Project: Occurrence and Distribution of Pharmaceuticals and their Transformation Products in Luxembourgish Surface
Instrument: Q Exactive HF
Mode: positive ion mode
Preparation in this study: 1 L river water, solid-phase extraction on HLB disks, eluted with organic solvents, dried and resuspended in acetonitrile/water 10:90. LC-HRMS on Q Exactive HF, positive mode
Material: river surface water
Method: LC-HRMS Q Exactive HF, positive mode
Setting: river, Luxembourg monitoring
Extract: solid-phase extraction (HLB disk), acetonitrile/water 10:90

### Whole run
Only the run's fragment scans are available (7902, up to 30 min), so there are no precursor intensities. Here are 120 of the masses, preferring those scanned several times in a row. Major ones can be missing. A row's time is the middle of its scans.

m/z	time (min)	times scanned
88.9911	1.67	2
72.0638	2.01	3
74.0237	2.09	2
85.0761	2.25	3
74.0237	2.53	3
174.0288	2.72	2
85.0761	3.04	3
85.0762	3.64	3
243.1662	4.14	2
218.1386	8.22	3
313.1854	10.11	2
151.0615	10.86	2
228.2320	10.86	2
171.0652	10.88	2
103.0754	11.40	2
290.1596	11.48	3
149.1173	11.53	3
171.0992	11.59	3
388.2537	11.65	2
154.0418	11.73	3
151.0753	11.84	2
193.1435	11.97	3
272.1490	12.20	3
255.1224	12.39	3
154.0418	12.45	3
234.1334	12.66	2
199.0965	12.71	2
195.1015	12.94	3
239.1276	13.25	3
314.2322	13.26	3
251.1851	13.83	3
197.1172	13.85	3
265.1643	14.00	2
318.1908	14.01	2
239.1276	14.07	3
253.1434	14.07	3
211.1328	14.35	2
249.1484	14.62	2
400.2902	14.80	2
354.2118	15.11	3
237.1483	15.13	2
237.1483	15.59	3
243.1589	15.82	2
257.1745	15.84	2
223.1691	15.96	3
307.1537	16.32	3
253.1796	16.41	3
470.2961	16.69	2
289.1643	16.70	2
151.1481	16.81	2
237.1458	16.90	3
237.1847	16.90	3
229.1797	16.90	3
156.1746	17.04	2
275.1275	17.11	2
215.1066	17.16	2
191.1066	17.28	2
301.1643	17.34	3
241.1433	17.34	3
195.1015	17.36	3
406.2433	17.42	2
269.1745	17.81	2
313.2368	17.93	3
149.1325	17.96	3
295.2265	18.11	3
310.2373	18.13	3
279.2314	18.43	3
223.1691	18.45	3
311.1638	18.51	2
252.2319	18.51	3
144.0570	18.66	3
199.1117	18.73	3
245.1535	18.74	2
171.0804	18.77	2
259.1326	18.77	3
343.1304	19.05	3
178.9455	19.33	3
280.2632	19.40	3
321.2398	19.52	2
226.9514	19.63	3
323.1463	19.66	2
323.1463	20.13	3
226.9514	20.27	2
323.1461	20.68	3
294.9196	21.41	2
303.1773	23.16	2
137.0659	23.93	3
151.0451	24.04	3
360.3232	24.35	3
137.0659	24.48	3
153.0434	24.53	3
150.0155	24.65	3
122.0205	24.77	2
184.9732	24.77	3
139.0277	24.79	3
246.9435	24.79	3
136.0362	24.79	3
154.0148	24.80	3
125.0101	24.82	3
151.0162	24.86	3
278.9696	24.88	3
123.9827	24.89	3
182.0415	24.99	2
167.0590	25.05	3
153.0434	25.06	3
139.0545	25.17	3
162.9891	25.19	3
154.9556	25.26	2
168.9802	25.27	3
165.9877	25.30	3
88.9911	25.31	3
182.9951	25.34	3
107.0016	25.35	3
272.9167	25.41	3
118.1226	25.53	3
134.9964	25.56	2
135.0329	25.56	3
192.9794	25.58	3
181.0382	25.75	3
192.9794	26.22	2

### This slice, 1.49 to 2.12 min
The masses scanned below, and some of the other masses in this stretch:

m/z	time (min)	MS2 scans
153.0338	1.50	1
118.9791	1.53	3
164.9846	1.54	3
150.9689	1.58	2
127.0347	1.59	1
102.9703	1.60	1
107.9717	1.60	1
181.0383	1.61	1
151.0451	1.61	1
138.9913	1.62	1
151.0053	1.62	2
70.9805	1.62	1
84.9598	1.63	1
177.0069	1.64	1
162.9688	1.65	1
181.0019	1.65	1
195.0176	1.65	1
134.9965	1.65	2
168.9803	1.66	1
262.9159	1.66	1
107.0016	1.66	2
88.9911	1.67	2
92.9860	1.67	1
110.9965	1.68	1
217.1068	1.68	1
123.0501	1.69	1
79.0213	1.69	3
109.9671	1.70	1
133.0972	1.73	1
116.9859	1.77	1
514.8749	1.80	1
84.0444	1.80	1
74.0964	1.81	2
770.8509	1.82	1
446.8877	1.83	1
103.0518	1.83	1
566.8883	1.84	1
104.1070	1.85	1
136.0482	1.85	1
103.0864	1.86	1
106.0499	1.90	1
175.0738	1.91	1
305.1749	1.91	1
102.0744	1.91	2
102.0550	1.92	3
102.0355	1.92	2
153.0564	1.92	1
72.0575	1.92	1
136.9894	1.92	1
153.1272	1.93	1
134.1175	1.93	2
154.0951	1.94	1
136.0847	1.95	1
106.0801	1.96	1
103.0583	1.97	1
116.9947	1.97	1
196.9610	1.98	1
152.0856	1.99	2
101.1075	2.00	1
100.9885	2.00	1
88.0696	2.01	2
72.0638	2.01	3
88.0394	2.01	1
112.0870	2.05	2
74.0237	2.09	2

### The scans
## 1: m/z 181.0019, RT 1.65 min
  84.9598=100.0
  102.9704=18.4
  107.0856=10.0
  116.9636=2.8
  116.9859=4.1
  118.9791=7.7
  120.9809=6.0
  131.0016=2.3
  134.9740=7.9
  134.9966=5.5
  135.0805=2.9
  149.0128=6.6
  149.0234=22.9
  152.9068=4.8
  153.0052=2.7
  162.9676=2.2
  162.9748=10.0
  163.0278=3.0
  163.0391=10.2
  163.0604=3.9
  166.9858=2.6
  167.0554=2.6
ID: Likely calcium adduct ion: CaC4H8NO3Na+.

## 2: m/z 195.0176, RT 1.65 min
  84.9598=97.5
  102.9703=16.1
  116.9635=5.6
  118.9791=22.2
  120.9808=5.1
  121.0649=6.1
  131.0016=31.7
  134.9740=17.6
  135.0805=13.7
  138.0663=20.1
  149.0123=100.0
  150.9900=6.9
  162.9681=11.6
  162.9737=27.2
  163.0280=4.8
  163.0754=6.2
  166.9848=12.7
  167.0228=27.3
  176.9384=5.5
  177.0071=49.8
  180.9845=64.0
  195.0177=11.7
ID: Likely calcium adduct ion: CaC5H10NO3Na+.

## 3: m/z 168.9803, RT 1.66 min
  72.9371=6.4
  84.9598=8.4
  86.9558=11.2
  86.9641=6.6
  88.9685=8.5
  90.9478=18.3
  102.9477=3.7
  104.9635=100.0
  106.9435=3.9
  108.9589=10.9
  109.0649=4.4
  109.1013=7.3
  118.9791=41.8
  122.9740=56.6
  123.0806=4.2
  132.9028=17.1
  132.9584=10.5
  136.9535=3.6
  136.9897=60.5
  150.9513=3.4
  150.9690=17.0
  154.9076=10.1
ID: Ion C3H5O6S+, likely [M+H]+ of C3H4O6S; structure open.
Fragment ions: 88.9685 = C2HO2S+ (CH4O4 lost); 104.9635 = C2HO3S+ (CH2O2 + H2O lost); 108.9589 = CHO4S+ (C2H4O2 lost); 122.9740 = C2H3O4S+ (CH2O2 lost); 132.9584 = C3HO4S+ (2 H2O lost); 150.9690 = C3H3O5S+ (H2O lost)

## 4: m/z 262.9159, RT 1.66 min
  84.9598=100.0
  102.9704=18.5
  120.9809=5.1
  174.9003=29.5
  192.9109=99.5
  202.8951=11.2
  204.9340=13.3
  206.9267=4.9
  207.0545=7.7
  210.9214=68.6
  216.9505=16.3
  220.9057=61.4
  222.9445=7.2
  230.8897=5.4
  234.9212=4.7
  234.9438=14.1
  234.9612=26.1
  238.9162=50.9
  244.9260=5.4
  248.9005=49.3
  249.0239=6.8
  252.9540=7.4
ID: Likely inorganic or metal-containing ion.

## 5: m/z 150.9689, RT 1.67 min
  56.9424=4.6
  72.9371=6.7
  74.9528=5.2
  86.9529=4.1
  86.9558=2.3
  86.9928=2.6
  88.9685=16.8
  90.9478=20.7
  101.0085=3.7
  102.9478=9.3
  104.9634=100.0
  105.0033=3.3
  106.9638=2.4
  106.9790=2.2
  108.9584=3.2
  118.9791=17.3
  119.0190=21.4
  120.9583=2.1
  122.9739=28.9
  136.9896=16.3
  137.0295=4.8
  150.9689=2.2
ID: Likely inorganic or metal-containing ion.

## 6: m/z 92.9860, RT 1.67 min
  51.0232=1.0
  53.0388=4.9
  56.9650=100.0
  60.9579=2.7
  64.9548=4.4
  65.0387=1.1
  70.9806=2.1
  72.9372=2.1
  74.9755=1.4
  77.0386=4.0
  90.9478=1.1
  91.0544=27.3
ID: Losses from the precursor: 2 H2O to 56.9650.

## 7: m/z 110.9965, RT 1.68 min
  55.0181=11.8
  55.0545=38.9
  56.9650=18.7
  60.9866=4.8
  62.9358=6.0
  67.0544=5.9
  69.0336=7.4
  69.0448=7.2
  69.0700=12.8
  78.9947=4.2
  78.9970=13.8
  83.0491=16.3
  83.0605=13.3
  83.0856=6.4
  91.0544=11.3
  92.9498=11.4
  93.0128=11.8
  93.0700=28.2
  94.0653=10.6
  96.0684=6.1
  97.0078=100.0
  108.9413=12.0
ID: Likely calcium adduct ion: CaCH6NONa+. This scan alone may not settle the call.

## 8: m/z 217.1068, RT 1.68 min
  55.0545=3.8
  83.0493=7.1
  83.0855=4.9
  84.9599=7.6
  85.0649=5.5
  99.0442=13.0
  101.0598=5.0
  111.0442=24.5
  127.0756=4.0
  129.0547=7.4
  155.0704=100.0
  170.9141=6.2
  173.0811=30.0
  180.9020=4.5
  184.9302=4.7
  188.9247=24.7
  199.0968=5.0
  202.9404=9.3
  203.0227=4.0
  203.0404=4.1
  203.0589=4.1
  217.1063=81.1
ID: Ion C10H17O5+, likely [M+H]+ of C10H16O5; structure open.
Fragment ions: 83.0493 = C5H7O+ (C5H10O4 lost); 83.0855 = C6H11+ (C4H6O5 lost); 85.0649 = C5H9O+ (C5H8O4 lost); 99.0442 = C5H7O2+ (C5H10O3 lost); 101.0598 = C5H9O2+ (C5H8O3 lost); 111.0442 = C6H7O2+ (C4H10O3 lost); 129.0547 = C6H9O3+ (C4H8O2 lost); 155.0704 = C8H11O3+ (C2H6O2 lost); 173.0811 = C8H13O4+ (C2H4O lost); 199.0968 = C10H15O4+ (H2O lost); 217.1063 = C10H17O5+ (precursor)
Chance of each structure: Lactone G (AA-DEG), O=C1CCCCC(=O)OCCOCCO1 as [M+H]+ 0.21; bis(2-hydroxyethyl) hexanedioate, O=C(CCCCC(=O)OCCO)OCCO as [M+H-H2O]+ 0.06; other 0.73

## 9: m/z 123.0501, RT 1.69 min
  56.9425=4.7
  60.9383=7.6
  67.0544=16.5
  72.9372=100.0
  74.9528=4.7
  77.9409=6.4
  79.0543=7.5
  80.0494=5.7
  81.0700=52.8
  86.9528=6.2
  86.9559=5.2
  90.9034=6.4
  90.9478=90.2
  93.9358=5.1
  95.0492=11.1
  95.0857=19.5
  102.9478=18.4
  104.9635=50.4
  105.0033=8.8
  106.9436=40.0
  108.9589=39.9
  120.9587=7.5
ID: No confident match or formula.

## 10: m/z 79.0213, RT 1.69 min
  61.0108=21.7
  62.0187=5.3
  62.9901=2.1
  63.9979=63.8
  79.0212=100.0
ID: Best structure, with high confidence: Dimethyl sulfoxide, C[S+](C)[O-] (C2H6OS, [M+H]+).
Fragment ions: 61.0108 = C2H5S+ (H2O lost); 79.0212 = C2H7OS+ (precursor)
Chance of each structure for C2H6OS [M+H]+: Dimethyl sulfoxide, C[S+](C)[O-] 0.90; other 0.10

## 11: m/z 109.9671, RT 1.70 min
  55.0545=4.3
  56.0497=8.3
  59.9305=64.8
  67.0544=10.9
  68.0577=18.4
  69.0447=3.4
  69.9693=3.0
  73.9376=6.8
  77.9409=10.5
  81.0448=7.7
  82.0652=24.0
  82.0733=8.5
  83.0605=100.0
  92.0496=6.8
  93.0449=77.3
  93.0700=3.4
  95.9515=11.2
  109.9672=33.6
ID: Losses from the precursor: CH4O to 77.9409.

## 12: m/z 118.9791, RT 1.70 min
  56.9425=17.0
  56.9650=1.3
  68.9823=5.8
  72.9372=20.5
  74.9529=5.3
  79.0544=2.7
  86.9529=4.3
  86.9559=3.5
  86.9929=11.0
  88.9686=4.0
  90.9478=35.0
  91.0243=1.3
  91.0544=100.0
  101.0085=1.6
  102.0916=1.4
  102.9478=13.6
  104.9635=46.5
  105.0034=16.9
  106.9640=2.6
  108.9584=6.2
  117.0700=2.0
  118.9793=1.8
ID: Likely iron adduct ion: FeC2H7O2+. This scan alone may not settle the call.

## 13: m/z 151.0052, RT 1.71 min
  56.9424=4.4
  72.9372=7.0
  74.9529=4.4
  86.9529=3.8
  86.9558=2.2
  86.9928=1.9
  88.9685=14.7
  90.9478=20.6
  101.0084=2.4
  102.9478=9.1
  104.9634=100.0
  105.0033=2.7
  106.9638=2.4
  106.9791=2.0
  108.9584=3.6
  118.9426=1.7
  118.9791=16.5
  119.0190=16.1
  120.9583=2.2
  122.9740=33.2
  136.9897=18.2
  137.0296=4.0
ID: Likely inorganic or metal-containing ion.

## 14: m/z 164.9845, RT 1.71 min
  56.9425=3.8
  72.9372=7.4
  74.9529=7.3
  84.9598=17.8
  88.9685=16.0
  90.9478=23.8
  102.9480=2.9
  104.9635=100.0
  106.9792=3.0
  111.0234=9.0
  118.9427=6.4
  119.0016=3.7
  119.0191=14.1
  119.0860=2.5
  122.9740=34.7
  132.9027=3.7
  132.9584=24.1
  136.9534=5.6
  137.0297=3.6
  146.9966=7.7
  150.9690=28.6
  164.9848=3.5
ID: Likely inorganic or metal-containing ion.

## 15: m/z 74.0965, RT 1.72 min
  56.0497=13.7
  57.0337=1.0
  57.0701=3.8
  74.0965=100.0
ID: Tentative composition C4H12N+.

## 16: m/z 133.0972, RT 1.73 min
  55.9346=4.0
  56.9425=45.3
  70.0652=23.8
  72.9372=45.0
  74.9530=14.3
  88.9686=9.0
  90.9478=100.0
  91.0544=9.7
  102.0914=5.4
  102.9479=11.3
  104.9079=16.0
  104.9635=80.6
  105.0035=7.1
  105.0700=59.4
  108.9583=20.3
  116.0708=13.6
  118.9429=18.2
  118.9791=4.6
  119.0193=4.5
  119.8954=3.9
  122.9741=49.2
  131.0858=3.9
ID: Losses from the precursor: NH3 to 116.0708. Low-mass fragments fit 116.0708 C5H10NO2+, 102.0914 C5H12NO+, 70.0652 C4H8N+. Commonly read as 70.0652 (proline immonium), though other structures fit.

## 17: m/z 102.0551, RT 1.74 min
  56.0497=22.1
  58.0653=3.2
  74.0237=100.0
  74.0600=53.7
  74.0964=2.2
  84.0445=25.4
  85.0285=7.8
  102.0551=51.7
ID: [M+H]+ of C4H7NO2, probably Homoserine lactone, NC1CCOC1=O. Class: Carboxylic acids and derivatives.
Fragment ions: 56.0497 = C3H6N+ (CH2O2 lost); 74.0237 = C2H4NO2+ (C2H4 lost); 74.0600 = C3H8NO+ (CO lost); 84.0445 = C4H6NO+ (H2O lost); 85.0285 = C4H5O2+ (NH3 lost); 102.0551 = C4H8NO2+ (precursor)
Chance of each structure for C4H7NO2 [M+H]+: Homoserine lactone, NC1CCOC1=O 0.76; other 0.24

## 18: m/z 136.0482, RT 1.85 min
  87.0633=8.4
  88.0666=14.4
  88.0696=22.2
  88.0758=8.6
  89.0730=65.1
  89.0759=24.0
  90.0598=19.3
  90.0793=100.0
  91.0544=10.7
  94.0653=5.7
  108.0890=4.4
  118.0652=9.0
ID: Unassigned.

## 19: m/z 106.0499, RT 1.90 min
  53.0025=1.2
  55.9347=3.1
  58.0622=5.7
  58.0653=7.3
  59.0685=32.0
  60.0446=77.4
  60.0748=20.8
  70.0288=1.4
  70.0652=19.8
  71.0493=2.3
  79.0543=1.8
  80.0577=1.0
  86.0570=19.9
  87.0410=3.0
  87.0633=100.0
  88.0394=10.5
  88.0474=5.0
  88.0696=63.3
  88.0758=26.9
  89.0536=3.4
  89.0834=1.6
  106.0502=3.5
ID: Ion C3H8NO3+, likely [M+H]+ of C3H7NO3; structure open. Much of the strong signal is not assigned to this ion.

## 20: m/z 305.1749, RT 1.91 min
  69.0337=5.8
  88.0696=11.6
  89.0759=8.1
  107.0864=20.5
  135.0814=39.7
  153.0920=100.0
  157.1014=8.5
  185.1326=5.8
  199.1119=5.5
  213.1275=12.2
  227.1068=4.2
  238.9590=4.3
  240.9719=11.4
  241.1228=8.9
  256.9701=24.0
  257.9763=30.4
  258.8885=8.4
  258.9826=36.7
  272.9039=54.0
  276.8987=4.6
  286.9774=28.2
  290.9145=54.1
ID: Possibly a dimer of the ion at 153.0920. Low-mass fragments fit 157.1014 C12H13+, 153.0920 C9H13O2+, 135.0814 C9H11O+, 107.0864 C8H11+, 69.0337 C4H5O+.

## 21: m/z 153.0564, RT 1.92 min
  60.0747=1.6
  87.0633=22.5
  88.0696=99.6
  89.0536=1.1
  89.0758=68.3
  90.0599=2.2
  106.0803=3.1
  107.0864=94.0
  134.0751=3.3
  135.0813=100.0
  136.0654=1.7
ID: No annotation.

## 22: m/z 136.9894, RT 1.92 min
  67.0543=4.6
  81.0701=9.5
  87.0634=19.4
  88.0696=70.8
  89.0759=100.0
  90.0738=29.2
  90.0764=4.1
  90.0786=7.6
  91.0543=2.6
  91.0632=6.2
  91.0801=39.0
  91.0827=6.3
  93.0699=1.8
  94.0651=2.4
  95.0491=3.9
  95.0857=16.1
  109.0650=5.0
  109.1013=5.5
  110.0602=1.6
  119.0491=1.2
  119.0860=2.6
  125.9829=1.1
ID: Likely iron adduct ion: FeC2H9O3+. This scan alone may not settle the call.

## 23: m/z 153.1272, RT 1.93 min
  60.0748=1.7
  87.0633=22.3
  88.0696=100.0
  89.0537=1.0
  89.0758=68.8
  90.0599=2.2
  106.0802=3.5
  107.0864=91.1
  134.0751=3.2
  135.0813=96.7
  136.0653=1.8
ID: Tentative composition C10H17O+. This ion alone may not settle the call. Much of the strong signal is not assigned to this ion.

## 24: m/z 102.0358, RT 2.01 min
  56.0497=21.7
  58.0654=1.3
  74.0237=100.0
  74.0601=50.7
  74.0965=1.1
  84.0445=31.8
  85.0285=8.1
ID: Low-mass fragments fit 56.0497 C3H6N+.

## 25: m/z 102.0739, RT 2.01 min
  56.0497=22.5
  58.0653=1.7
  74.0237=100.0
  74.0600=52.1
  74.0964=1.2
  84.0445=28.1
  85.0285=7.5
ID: Not annotated.

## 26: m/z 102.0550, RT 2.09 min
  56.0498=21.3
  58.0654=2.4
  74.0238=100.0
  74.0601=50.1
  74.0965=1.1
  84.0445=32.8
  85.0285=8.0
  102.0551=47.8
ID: [M+H]+ of C4H7NO2, probably Homoserine lactone, NC1CCOC1=O.
Fragment ions: 56.0498 = C3H6N+ (CH2O2 lost); 74.0238 = C2H4NO2+ (C2H4 lost); 74.0601 = C3H8NO+ (CO lost); 84.0445 = C4H6NO+ (H2O lost); 85.0285 = C4H5O2+ (NH3 lost); 102.0551 = C4H8NO2+ (precursor)
Chance of each structure for C4H7NO2 [M+H]+: Homoserine lactone, NC1CCOC1=O 0.76; other 0.24

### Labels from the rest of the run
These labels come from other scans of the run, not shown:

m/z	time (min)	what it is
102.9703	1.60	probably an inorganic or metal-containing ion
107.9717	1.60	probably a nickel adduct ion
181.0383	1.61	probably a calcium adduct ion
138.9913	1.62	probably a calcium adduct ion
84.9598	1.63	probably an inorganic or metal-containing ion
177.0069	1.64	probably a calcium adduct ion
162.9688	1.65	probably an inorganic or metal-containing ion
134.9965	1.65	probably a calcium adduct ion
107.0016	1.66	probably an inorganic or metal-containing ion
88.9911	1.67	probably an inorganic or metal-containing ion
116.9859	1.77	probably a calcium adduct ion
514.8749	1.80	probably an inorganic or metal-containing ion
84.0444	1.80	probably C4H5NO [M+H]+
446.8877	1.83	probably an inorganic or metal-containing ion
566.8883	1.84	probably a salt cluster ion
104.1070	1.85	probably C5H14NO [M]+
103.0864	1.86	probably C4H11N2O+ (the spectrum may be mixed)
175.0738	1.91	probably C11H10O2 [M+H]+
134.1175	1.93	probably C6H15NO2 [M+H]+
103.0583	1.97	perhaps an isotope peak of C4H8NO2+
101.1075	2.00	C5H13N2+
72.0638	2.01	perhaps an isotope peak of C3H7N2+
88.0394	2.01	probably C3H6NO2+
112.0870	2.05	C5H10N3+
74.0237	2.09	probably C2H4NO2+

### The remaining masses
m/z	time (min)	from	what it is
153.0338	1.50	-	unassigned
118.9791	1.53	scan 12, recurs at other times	probably an iron adduct ion (perhaps background, or a peak's tail)
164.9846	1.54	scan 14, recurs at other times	probably an inorganic or metal-containing ion (perhaps background, or a peak's tail)
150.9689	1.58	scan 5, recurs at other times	probably an inorganic or metal-containing ion (perhaps background, or a peak's tail)
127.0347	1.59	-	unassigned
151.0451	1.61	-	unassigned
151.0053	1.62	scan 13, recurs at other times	probably an inorganic or metal-containing ion (perhaps background, or a peak's tail)
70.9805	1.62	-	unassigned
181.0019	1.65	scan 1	probably a calcium adduct ion
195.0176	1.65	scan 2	probably a calcium adduct ion
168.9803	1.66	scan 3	probably C3H4O6S [M+H]+
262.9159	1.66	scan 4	probably an inorganic or metal-containing ion
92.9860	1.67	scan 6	unassigned
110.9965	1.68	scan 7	probably a calcium adduct ion
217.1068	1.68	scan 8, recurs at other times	probably C10H16O5 [M+H]+ (perhaps background, or a peak's tail)
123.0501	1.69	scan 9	unassigned
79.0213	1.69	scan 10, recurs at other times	Dimethyl sulfoxide, C2H6OS [M+H]+, usually a lab contaminant (perhaps background, or a peak's tail)
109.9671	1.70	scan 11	unassigned
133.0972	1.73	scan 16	unassigned
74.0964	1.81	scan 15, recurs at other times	tentatively C4H12N+ (perhaps background, or a peak's tail)
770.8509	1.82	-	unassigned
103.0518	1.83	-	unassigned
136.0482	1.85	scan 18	unassigned
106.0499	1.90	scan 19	probably C3H7NO3 [M+H]+ (the spectrum may be mixed)
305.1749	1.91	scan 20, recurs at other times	unassigned (perhaps background, or a peak's tail)
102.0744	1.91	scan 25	unassigned
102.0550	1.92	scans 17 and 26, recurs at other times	likely Homoserine lactone, C4H7NO2 [M+H]+ (perhaps background, or a peak's tail)
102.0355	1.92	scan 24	unassigned
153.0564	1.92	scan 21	unassigned
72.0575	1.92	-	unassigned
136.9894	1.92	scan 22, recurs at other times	probably an iron adduct ion (perhaps background, or a peak's tail)
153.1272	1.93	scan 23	tentatively C10H17O+ (the spectrum may be mixed)
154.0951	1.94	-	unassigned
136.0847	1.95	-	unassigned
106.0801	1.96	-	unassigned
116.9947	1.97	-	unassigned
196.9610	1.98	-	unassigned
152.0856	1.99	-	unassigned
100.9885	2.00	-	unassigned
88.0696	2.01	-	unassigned